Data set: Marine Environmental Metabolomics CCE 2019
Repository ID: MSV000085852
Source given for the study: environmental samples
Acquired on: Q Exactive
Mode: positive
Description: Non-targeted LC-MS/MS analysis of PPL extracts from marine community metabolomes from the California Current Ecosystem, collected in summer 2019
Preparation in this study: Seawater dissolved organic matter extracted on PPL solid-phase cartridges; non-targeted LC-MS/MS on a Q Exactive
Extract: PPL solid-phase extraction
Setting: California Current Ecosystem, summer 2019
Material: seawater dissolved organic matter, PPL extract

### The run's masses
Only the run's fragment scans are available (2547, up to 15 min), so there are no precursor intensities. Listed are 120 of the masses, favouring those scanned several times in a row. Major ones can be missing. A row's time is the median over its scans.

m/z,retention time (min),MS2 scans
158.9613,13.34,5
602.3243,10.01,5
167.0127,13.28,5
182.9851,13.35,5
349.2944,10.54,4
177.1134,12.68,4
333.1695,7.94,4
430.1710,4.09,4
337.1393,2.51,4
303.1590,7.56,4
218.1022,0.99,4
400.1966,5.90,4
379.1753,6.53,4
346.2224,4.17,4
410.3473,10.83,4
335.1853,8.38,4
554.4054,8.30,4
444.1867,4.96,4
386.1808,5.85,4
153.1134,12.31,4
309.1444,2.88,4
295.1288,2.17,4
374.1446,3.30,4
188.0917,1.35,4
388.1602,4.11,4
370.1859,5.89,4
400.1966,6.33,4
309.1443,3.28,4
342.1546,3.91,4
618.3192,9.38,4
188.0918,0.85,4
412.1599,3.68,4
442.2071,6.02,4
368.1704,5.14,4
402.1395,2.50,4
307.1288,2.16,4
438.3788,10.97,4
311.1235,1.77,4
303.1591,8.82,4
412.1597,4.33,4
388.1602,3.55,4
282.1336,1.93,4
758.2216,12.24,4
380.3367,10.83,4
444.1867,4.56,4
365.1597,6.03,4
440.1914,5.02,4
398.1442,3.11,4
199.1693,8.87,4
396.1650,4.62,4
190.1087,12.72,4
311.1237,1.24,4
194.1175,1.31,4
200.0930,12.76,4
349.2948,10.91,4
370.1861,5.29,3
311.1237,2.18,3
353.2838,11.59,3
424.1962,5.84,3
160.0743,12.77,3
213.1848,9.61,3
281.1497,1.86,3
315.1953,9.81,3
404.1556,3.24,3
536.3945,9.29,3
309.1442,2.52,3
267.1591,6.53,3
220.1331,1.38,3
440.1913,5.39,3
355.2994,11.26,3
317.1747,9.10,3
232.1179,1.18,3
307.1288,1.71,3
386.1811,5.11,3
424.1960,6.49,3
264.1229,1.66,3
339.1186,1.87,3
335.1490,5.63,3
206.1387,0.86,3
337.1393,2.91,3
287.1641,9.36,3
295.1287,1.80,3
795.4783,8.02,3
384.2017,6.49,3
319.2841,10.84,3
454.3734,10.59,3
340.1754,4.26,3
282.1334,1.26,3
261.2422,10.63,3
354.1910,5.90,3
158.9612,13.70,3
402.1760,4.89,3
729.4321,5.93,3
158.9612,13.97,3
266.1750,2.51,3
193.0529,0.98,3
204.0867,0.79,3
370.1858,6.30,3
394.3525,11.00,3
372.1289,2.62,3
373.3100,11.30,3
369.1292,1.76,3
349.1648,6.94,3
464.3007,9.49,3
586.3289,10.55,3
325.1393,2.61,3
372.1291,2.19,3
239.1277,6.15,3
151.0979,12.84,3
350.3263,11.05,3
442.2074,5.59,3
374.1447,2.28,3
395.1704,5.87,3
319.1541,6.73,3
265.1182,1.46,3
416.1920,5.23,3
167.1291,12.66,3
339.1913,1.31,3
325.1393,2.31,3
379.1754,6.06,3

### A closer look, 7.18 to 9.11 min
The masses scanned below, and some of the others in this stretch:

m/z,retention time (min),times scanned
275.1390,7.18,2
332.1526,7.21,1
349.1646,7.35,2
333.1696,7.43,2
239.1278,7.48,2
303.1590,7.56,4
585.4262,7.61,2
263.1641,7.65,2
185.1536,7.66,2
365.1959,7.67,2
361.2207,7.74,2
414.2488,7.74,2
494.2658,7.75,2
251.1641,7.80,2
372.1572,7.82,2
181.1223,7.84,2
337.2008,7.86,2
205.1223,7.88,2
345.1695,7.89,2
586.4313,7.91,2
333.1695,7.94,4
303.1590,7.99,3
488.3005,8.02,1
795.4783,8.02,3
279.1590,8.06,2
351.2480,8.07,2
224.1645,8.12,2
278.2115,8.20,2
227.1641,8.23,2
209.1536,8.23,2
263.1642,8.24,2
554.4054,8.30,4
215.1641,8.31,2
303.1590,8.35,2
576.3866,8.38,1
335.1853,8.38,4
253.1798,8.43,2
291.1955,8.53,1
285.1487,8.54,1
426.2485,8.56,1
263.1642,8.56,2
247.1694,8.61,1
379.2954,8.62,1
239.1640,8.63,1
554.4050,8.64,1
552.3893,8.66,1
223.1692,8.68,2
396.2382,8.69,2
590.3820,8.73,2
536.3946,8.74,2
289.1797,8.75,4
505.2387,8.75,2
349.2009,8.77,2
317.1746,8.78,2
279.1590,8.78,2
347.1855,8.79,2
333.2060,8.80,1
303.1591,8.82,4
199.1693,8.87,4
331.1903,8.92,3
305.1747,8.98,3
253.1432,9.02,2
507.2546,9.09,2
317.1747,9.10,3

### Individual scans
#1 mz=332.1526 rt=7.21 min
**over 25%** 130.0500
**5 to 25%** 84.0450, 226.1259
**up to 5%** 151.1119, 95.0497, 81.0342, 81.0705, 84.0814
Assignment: C15H26NO5S+; most likely C15H25NO5S as [M+H]+. No structure assigned. Class: Carboxylic acids and derivatives.
Peaks: 84.0450 C4H6NO+ | 130.0500 C5H8NO3+ | 151.1119 C10H15O+ | 226.1259 C12H20NOS+

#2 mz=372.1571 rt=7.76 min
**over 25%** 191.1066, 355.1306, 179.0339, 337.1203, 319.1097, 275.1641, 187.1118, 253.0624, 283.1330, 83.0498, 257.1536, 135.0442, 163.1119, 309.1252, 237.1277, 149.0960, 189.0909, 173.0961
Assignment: Composition C18H27ClNO5+; not identified further.
Peaks: 83.0498 C5H7O+ | 135.0442 C8H7O2+ | 149.0960 C10H13O+ | 163.1119 C11H15O+ | 173.0961 C12H13O+ | 179.0339 C9H7O4+ | 187.1118 C13H15O+ | 189.0909 C12H13O2+ | 191.1066 C12H15O2+ | 237.1277 C17H17O+ | 253.0624 C13H14ClO3+ | 257.1536 C17H21O2+ | 275.1641 C17H23O3+ (loss of CH4ClNO2) | 309.1252 C17H22ClO3+ (loss of CH5NO2) | 319.1097 C18H20ClO3+ (loss of 2 H2O + NH3) | 337.1203 C18H22ClO4+ (loss of H2O + NH3) | 355.1306 C18H24ClO5+ (loss of NH3)

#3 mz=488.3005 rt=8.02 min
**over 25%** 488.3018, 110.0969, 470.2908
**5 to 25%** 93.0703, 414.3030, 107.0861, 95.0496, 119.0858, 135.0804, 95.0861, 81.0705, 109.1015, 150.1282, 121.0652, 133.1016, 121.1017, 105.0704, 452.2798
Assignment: Composition C28H42NO6+; not identified further.
Peaks: 81.0705 C6H9+ | 93.0703 C7H9+ | 95.0496 C6H7O+ | 95.0861 C7H11+ | 105.0704 C8H9+ | 107.0861 C8H11+ | 109.1015 C8H13+ | 110.0969 C7H12N+ | 119.0858 C9H11+ | 121.0652 C8H9O+ | 135.0804 C9H11O+ | 150.1282 C10H16N+ | 452.2798 C28H38NO4+ (loss of 2 H2O) | 470.2908 C28H40NO5+ (loss of H2O) | 488.3018 C28H42NO6+ precursor

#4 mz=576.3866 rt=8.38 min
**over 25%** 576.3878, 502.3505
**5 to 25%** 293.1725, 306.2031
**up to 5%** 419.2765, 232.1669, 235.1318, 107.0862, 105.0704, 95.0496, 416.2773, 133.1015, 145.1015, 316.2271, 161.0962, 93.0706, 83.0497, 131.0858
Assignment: C31H55NNaO7+; most likely C31H55NO7 as [M+Na]+. No structure assigned.
Peaks: 95.0496 C6H7O+ | 105.0704 C8H9+ | 107.0862 C8H11+ | 232.1669 C13H23NNaO+ | 235.1318 C12H20NaO3+ | 293.1725 C15H26NaO4+ | 416.2773 C23H39NNaO4+ | 419.2765 C23H40NaO5+ | 502.3505 C28H49NNaO5+ (loss of C3H6O2) | 576.3878 C31H55NNaO7+ precursor
Structure candidates for C31H55NO7 [M+Na]+, most likely first: CCC(=O)OC(CC(OC)C(C)CCC(OC(=O)C1CCCC1)C(C)C(OC)C(C)C=CN(C)C=O)C(C)C, p=0.06 | CCC(=O)OC(CC(OC)C(C)CCC(OC(=O)C(C)C)C(C)C(OC)C(C)C=CN1CCCC1=O)C(C)C, p=0.04 | other, p=0.90

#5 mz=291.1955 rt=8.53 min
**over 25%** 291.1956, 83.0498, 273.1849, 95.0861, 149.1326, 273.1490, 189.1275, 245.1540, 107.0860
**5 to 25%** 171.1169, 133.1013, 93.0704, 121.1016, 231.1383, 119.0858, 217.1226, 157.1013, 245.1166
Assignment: Composition C18H27O3+; not identified further.
Peaks: 83.0498 C5H7O+ | 93.0704 C7H9+ | 95.0861 C7H11+ | 107.0860 C8H11+ | 119.0858 C9H11+ | 149.1326 C11H17+ | 157.1013 C12H13+ | 171.1169 C13H15+ | 189.1275 C13H17O+ | 217.1226 C14H17O2+ (loss of C4H10O) | 231.1383 C15H19O2+ (loss of C3H8O) | 245.1540 C16H21O2+ (loss of C2H6O) | 273.1849 C18H25O2+ (loss of H2O) | 291.1956 C18H27O3+ precursor

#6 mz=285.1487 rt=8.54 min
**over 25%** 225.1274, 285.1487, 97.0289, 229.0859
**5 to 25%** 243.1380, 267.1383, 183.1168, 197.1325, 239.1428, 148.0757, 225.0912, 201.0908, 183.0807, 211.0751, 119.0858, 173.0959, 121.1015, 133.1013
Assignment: Composition C18H21O3+; not identified further.
Peaks: 97.0289 C5H5O2+ | 119.0858 C9H11+ | 173.0959 C12H13O+ | 183.0807 C13H11O+ | 183.1168 C14H15+ | 197.1325 C15H17+ (loss of C3H4O3) | 201.0908 C13H13O2+ (loss of C5H8O) | 211.0751 C14H11O2+ (loss of C4H10O) | 225.0912 C15H13O2+ (loss of C3H8O) | 225.1274 C16H17O+ (loss of C2H4O2) | 229.0859 C14H13O3+ (loss of C4H8) | 239.1428 C17H19O+ (loss of CH2O2) | 243.1380 C16H19O2+ (loss of C2H2O) | 267.1383 C18H19O2+ (loss of H2O) | 285.1487 C18H21O3+ precursor

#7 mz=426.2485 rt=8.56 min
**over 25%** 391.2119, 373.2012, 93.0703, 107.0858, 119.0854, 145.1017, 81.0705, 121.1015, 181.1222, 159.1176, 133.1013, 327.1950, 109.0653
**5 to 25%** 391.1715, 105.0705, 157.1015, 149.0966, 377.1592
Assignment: C22H36NO7+; most likely C22H32O7 as [M+NH4]+. No structure assigned.
Peaks: 81.0705 C6H9+ | 93.0703 C7H9+ | 105.0705 C8H9+ | 107.0858 C8H11+ | 109.0653 C7H9O+ | 119.0854 C9H11+ | 149.0966 C10H13O+ | 157.1015 C12H13+ | 159.1176 C12H15+ | 181.1222 C11H17O2+ | 373.2012 C22H29O5+ (loss of 2 H2O + NH3) | 391.2119 C22H31O6+ (loss of H2O + NH3)

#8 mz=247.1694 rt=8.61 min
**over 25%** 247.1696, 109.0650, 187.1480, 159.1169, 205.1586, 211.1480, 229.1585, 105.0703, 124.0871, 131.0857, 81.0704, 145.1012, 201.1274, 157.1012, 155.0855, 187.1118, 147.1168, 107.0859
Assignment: Composition C16H23O2+; not identified further.
Peaks: 81.0704 C6H9+ | 105.0703 C8H9+ | 107.0859 C8H11+ | 109.0650 C7H9O+ | 131.0857 C10H11+ | 147.1168 C11H15+ | 157.1012 C12H13+ (loss of C4H10O2) | 159.1169 C12H15+ (loss of C4H8O2) | 187.1118 C13H15O+ (loss of C3H8O) | 187.1480 C14H19+ (loss of C2H4O2) | 201.1274 C14H17O+ (loss of C2H6O) | 205.1586 C14H21O+ (loss of C2H2O) | 211.1480 C16H19+ (loss of 2 H2O) | 229.1585 C16H21O+ (loss of H2O) | 247.1696 C16H23O2+ precursor

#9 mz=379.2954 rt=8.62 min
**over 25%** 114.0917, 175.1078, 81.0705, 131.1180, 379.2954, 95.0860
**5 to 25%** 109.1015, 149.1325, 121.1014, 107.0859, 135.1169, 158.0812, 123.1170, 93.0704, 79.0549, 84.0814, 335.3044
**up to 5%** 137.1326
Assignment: C22H39N2O3+; most likely C22H38N2O3 as [M+H]+. No structure assigned.
Peaks: 79.0549 C6H7+ | 81.0705 C6H9+ | 84.0814 C5H10N+ | 93.0704 C7H9+ | 95.0860 C7H11+ | 107.0859 C8H11+ | 109.1015 C8H13+ | 114.0917 C6H12NO+ | 123.1170 C9H15+ | 131.1180 C6H15N2O+ | 135.1169 C10H15+ | 137.1326 C10H17+ | 149.1325 C11H17+ | 158.0812 C7H12NO3+ | 175.1078 C7H15N2O3+ | 379.2954 C22H39N2O3+ precursor

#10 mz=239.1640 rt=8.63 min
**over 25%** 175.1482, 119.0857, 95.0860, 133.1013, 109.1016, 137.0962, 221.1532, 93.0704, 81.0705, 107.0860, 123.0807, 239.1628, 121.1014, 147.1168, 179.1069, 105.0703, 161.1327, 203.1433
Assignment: Composition C14H23O3+; not identified further.
Peaks: 81.0705 C6H9+ | 93.0704 C7H9+ | 95.0860 C7H11+ | 105.0703 C8H9+ | 107.0860 C8H11+ | 109.1016 C8H13+ | 119.0857 C9H11+ | 123.0807 C8H11O+ | 137.0962 C9H13O+ | 147.1168 C11H15+ (loss of C3H8O3) | 161.1327 C12H17+ (loss of C2H6O3) | 175.1482 C13H19+ (loss of CH2O2 + H2O) | 179.1069 C11H15O2+ (loss of C3H8O) | 203.1433 C14H19O+ (loss of 2 H2O) | 221.1532 C14H21O2+ (loss of H2O) | 239.1628 C14H23O3+ precursor

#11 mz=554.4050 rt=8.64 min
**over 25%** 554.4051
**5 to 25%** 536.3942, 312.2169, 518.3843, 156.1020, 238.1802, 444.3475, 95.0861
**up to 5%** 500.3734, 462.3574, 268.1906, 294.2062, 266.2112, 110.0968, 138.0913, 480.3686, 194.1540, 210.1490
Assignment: Composition C31H56NO7+; not identified further.
Peaks: 95.0861 C7H11+ | 110.0968 C7H12N+ | 138.0913 C8H12NO+ | 156.1020 C8H14NO2+ | 194.1540 C12H20NO+ | 210.1490 C12H20NO2+ | 238.1802 C14H24NO2+ | 266.2112 C16H28NO2+ | 268.1906 C15H26NO3+ | 294.2062 C17H28NO3+ | 312.2169 C17H30NO4+ | 444.3475 C28H46NO3+ | 462.3574 C28H48NO4+ (loss of C3H8O3) | 480.3686 C28H50NO5+ (loss of C3H6O2) | 500.3734 C31H50NO4+ (loss of 3 H2O) | 518.3843 C31H52NO5+ (loss of 2 H2O) | 536.3942 C31H54NO6+ (loss of H2O) | 554.4051 C31H56NO7+ precursor

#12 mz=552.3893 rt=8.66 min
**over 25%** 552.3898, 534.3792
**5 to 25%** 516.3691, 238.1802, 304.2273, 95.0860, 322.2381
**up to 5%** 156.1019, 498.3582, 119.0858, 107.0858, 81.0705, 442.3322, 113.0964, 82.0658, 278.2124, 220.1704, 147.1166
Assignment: Composition C31H54NO7+; not identified further.
Peaks: 81.0705 C6H9+ | 82.0658 C5H8N+ | 95.0860 C7H11+ | 107.0858 C8H11+ | 113.0964 C7H13O+ | 119.0858 C9H11+ | 147.1166 C11H15+ | 156.1019 C8H14NO2+ | 220.1704 C14H22NO+ | 238.1802 C14H24NO2+ | 278.2124 C17H28NO2+ | 304.2273 C19H30NO2+ | 322.2381 C19H32NO3+ | 442.3322 C28H44NO3+ | 498.3582 C31H48NO4+ (loss of 3 H2O) | 516.3691 C31H50NO5+ (loss of 2 H2O) | 534.3792 C31H52NO6+ (loss of H2O) | 552.3898 C31H54NO7+ precursor

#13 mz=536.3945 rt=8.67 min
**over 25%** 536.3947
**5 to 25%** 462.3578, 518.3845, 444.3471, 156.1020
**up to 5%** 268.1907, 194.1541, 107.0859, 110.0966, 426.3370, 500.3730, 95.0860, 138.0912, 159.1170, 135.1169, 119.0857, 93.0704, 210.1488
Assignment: Composition C31H54NO6+; not identified further.
Peaks: 93.0704 C7H9+ | 95.0860 C7H11+ | 107.0859 C8H11+ | 110.0966 C7H12N+ | 119.0857 C9H11+ | 135.1169 C10H15+ | 138.0912 C8H12NO+ | 156.1020 C8H14NO2+ | 159.1170 C12H15+ | 194.1541 C12H20NO+ | 210.1488 C12H20NO2+ | 268.1907 C15H26NO3+ | 426.3370 C28H44NO2+ | 444.3471 C28H46NO3+ (loss of C3H8O3) | 462.3578 C28H48NO4+ (loss of C3H6O2) | 500.3730 C31H50NO4+ (loss of 2 H2O) | 518.3845 C31H52NO5+ (loss of H2O) | 536.3947 C31H54NO6+ precursor

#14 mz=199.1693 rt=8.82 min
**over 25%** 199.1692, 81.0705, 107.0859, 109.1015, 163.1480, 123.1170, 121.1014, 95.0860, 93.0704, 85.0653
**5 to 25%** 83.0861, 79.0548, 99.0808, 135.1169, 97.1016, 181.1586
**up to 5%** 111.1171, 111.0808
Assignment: Composition C12H23O2+; not identified further.
Peaks: 79.0548 C6H7+ | 81.0705 C6H9+ | 83.0861 C6H11+ | 85.0653 C5H9O+ | 93.0704 C7H9+ | 95.0860 C7H11+ | 97.1016 C7H13+ | 99.0808 C6H11O+ | 107.0859 C8H11+ | 109.1015 C8H13+ (loss of C4H10O2) | 111.0808 C7H11O+ (loss of C5H12O) | 111.1171 C8H15+ (loss of C4H8O2) | 123.1170 C9H15+ (loss of C3H8O2) | 135.1169 C10H15+ | 163.1480 C12H19+ (loss of 2 H2O) | 181.1586 C12H21O+ (loss of H2O) | 199.1692 C12H23O2+ precursor

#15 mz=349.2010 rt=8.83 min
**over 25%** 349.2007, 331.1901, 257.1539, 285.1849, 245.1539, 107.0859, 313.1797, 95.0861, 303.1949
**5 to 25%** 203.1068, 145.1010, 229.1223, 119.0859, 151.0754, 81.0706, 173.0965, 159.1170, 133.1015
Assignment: C20H29O5+; most likely C20H28O5 as [M+H]+. No structure assigned.
Peaks: 81.0706 C6H9+ | 95.0861 C7H11+ | 107.0859 C8H11+ | 119.0859 C9H11+ | 151.0754 C9H11O2+ | 159.1170 C12H15+ | 173.0965 C12H13O+ | 203.1068 C13H15O2+ | 229.1223 C15H17O2+ | 245.1539 C16H21O2+ | 257.1539 C17H21O2+ (loss of C3H8O3) | 285.1849 C19H25O2+ (loss of CH2O2 + H2O) | 313.1797 C20H25O3+ (loss of 2 H2O) | 331.1901 C20H27O4+ (loss of H2O) | 349.2007 C20H29O5+ precursor

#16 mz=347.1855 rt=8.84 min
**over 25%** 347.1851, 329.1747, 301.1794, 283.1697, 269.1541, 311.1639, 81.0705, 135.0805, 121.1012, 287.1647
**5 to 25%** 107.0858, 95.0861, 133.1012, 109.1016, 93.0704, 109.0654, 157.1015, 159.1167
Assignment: Composition C20H27O5+; not identified further.
Peaks: 81.0705 C6H9+ | 93.0704 C7H9+ | 95.0861 C7H11+ | 107.0858 C8H11+ | 109.0654 C7H9O+ | 109.1016 C8H13+ | 135.0805 C9H11O+ | 157.1015 C12H13+ | 159.1167 C12H15+ | 269.1541 C18H21O2+ (loss of C2H6O3) | 283.1697 C19H23O2+ (loss of CH2O2 + H2O) | 287.1647 C18H23O3+ (loss of C2H4O2) | 311.1639 C20H23O3+ (loss of 2 H2O) | 329.1747 C20H25O4+ (loss of H2O) | 347.1851 C20H27O5+ precursor

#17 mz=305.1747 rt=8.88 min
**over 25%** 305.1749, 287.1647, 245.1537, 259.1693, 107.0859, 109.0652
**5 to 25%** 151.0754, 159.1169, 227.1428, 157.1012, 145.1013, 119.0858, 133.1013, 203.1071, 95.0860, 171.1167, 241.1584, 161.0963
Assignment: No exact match. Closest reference: parthenolide, C=C1C(=O)OC2C1CCC(C)=CCCC1(C)OC21 ([M+H]+ 249.1485), shifted by +56.0262 (+C3H4O). Formula C18H24O4, [M+H]+. The scaffold is a hypothesis.
Peaks: 95.0860 C7H11+ | 107.0859 C8H11+ | 109.0652 C7H9O+ | 119.0858 C9H11+ | 151.0754 C9H11O2+ | 157.1012 C12H13+ | 159.1169 C12H15+ | 161.0963 C11H13O+ | 171.1167 C13H15+ | 203.1071 C13H15O2+ | 227.1428 C16H19O+ (loss of C2H6O3) | 241.1584 C17H21O+ (loss of CH2O2 + H2O) | 245.1537 C16H21O2+ (loss of C2H4O2) | 259.1693 C17H23O2+ (loss of CH2O2) | 287.1647 C18H23O3+ (loss of H2O) | 305.1749 C18H25O4+ precursor

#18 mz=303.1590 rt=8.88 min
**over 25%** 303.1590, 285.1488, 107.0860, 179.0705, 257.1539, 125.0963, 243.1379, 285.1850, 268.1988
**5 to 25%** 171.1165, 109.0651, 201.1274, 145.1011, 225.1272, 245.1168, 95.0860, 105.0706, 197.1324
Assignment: Composition C18H23O4+; not identified further.
Peaks: 95.0860 C7H11+ | 105.0706 C8H9+ | 107.0860 C8H11+ | 109.0651 C7H9O+ | 125.0963 C8H13O+ | 171.1165 C13H15+ | 179.0705 C10H11O3+ | 197.1324 C15H17+ | 201.1274 C14H17O+ | 225.1272 C16H17O+ (loss of C2H6O3) | 243.1379 C16H19O2+ (loss of C2H4O2) | 257.1539 C17H21O2+ (loss of CH2O2) | 285.1488 C18H21O3+ (loss of H2O) | 303.1590 C18H23O4+ precursor

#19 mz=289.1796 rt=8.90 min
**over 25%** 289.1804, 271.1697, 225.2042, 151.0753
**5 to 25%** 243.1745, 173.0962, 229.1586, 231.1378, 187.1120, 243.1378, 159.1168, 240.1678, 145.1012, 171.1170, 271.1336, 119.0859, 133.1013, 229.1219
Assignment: Composition C18H25O3+; not identified further.
Peaks: 119.0859 C9H11+ | 151.0753 C9H11O2+ | 159.1168 C12H15+ | 171.1170 C13H15+ | 173.0962 C12H13O+ | 187.1120 C13H15O+ | 229.1586 C16H21O+ (loss of C2H4O2) | 231.1378 C15H19O2+ (loss of C3H6O) | 243.1378 C16H19O2+ (loss of C2H6O) | 243.1745 C17H23O+ (loss of CH2O2) | 271.1697 C18H23O2+ (loss of H2O) | 289.1804 C18H25O3+ precursor

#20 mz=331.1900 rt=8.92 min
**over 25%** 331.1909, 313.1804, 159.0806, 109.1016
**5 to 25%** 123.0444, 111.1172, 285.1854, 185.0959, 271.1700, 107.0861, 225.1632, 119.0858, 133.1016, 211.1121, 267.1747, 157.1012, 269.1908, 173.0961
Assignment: Composition C20H27O4+; not identified further.
Peaks: 107.0861 C8H11+ | 109.1016 C8H13+ | 111.1172 C8H15+ | 119.0858 C9H11+ | 123.0444 C7H7O2+ | 157.1012 C12H13+ | 159.0806 C11H11O+ | 173.0961 C12H13O+ | 185.0959 C13H13O+ | 211.1121 C15H15O+ | 267.1747 C19H23O+ (loss of CH2O2 + H2O) | 269.1908 C19H25O+ (loss of CH2O3) | 271.1700 C18H23O2+ (loss of C2H4O2) | 285.1854 C19H25O2+ (loss of CH2O2) | 313.1804 C20H25O3+ (loss of H2O) | 331.1909 C20H27O4+ precursor

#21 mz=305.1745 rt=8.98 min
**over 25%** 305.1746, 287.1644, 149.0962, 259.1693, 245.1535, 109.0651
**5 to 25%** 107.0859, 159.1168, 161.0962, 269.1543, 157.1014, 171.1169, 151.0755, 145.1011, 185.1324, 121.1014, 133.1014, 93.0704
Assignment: Composition C18H25O4+; not identified further.
Peaks: 93.0704 C7H9+ | 107.0859 C8H11+ | 109.0651 C7H9O+ | 149.0962 C10H13O+ | 151.0755 C9H11O2+ | 157.1014 C12H13+ | 159.1168 C12H15+ | 161.0962 C11H13O+ | 171.1169 C13H15+ | 185.1324 C14H17+ | 245.1535 C16H21O2+ (loss of C2H4O2) | 259.1693 C17H23O2+ (loss of CH2O2) | 269.1543 C18H21O2+ (loss of 2 H2O) | 287.1644 C18H23O3+ (loss of H2O) | 305.1746 C18H25O4+ precursor

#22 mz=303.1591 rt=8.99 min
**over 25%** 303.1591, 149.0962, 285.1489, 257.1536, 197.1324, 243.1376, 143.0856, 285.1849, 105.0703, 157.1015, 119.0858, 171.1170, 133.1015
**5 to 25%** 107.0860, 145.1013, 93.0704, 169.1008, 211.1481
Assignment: Composition C18H23O4+; not identified further.
Peaks: 93.0704 C7H9+ | 105.0703 C8H9+ | 107.0860 C8H11+ | 119.0858 C9H11+ | 143.0856 C11H11+ | 149.0962 C10H13O+ | 157.1015 C12H13+ | 169.1008 C13H13+ | 171.1170 C13H15+ | 197.1324 C15H17+ | 211.1481 C16H19+ (loss of C2H4O4) | 243.1376 C16H19O2+ (loss of C2H4O2) | 257.1536 C17H21O2+ (loss of CH2O2) | 285.1489 C18H21O3+ (loss of H2O) | 303.1591 C18H23O4+ precursor

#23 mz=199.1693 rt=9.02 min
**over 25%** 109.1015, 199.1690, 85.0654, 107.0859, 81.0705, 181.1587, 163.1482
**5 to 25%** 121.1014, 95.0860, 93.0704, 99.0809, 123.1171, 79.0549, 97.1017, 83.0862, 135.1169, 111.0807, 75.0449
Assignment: Composition C12H23O2+; not identified further.
Peaks: 75.0449 C3H7O2+ | 79.0549 C6H7+ | 81.0705 C6H9+ | 83.0862 C6H11+ | 85.0654 C5H9O+ | 93.0704 C7H9+ | 95.0860 C7H11+ | 97.1017 C7H13+ | 99.0809 C6H11O+ | 107.0859 C8H11+ | 109.1015 C8H13+ (loss of C4H10O2) | 111.0807 C7H11O+ (loss of C5H12O) | 123.1171 C9H15+ (loss of C3H8O2) | 135.1169 C10H15+ | 163.1482 C12H19+ (loss of 2 H2O) | 181.1587 C12H21O+ (loss of H2O) | 199.1690 C12H23O2+ precursor

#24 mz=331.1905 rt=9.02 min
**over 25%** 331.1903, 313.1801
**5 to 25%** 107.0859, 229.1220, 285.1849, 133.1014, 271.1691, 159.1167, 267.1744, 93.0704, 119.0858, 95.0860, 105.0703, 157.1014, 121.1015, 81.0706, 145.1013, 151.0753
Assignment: Composition C20H27O4+; not identified further.
Peaks: 81.0706 C6H9+ | 93.0704 C7H9+ | 95.0860 C7H11+ | 105.0703 C8H9+ | 107.0859 C8H11+ | 119.0858 C9H11+ | 151.0753 C9H11O2+ | 157.1014 C12H13+ | 159.1167 C12H15+ | 229.1220 C15H17O2+ | 267.1744 C19H23O+ (loss of CH2O2 + H2O) | 271.1691 C18H23O2+ (loss of C2H4O2) | 285.1849 C19H25O2+ (loss of CH2O2) | 313.1801 C20H25O3+ (loss of H2O) | 331.1903 C20H27O4+ precursor

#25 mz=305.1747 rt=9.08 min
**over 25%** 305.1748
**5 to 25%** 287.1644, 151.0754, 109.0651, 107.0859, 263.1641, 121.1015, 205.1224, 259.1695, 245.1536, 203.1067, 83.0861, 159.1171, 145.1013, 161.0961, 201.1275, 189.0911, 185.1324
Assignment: Composition C18H25O4+; not identified further.
Peaks: 83.0861 C6H11+ | 107.0859 C8H11+ | 109.0651 C7H9O+ | 151.0754 C9H11O2+ | 159.1171 C12H15+ | 161.0961 C11H13O+ | 185.1324 C14H17+ | 189.0911 C12H13O2+ | 201.1275 C14H17O+ | 203.1067 C13H15O2+ | 205.1224 C13H17O2+ | 245.1536 C16H21O2+ (loss of C2H4O2) | 259.1695 C17H23O2+ (loss of CH2O2) | 263.1641 C16H23O3+ (loss of C2H2O) | 287.1644 C18H23O3+ (loss of H2O) | 305.1748 C18H25O4+ precursor

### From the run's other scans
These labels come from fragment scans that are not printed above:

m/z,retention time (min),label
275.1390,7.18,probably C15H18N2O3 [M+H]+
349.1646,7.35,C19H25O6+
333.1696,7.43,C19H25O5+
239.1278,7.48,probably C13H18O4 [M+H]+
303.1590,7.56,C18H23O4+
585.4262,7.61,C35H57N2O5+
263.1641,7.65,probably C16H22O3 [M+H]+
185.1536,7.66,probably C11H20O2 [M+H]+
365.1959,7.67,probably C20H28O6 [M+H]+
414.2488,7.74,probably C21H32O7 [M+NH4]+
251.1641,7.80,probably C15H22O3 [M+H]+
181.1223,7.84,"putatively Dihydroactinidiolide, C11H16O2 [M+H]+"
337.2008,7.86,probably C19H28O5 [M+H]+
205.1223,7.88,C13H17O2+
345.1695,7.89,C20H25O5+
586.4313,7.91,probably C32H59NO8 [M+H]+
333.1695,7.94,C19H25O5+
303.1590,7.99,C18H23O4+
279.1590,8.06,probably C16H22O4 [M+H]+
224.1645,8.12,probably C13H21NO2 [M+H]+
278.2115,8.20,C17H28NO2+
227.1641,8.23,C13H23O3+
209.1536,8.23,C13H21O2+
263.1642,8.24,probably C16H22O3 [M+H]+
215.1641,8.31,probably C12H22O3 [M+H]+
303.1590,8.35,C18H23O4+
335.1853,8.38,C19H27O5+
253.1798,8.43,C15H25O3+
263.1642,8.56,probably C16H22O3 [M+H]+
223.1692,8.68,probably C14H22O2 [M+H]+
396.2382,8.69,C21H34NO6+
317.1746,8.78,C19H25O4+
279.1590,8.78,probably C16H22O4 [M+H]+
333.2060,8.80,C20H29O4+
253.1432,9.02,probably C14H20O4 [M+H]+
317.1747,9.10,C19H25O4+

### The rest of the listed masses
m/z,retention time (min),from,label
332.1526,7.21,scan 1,probably C15H25NO5S [M+H]+
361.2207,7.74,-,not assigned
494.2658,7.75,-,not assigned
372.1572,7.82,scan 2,C18H27ClNO5+
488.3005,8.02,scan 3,C28H42NO6+
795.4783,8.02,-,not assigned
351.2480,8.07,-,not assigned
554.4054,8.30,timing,probably [M+H]+ of the molecule that gives 576.3866 (C31H55NO7)
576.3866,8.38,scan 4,probably C31H55NO7 [M+Na]+
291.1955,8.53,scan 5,C18H27O3+
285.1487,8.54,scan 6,C18H21O3+
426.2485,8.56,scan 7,probably C22H32O7 [M+NH4]+
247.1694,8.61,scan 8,C16H23O2+
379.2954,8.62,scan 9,probably C22H38N2O3 [M+H]+
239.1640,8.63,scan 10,C14H23O3+
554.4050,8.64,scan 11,C31H56NO7+
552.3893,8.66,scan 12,C31H54NO7+
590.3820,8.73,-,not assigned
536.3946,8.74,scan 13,C31H54NO6+
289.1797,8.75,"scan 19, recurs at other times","C18H25O3+ (perhaps background, or a peak's tail)"
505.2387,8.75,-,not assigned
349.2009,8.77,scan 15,probably C20H28O5 [M+H]+
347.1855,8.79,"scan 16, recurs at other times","C20H27O5+ (perhaps background, or a peak's tail)"
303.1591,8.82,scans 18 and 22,C18H23O4+
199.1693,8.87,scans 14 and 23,C12H23O2+
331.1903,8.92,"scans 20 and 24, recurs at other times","C20H27O4+ (perhaps background, or a peak's tail)"
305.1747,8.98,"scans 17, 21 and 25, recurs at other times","probably C18H24O4 [M+H]+ (perhaps background, or a peak's tail)"
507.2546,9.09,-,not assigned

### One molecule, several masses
- At 8.38 min, 2 masses probably come from one molecule, C31H55NO7: 576.3866 [M+Na]+ and 554.4054 [M+H]+.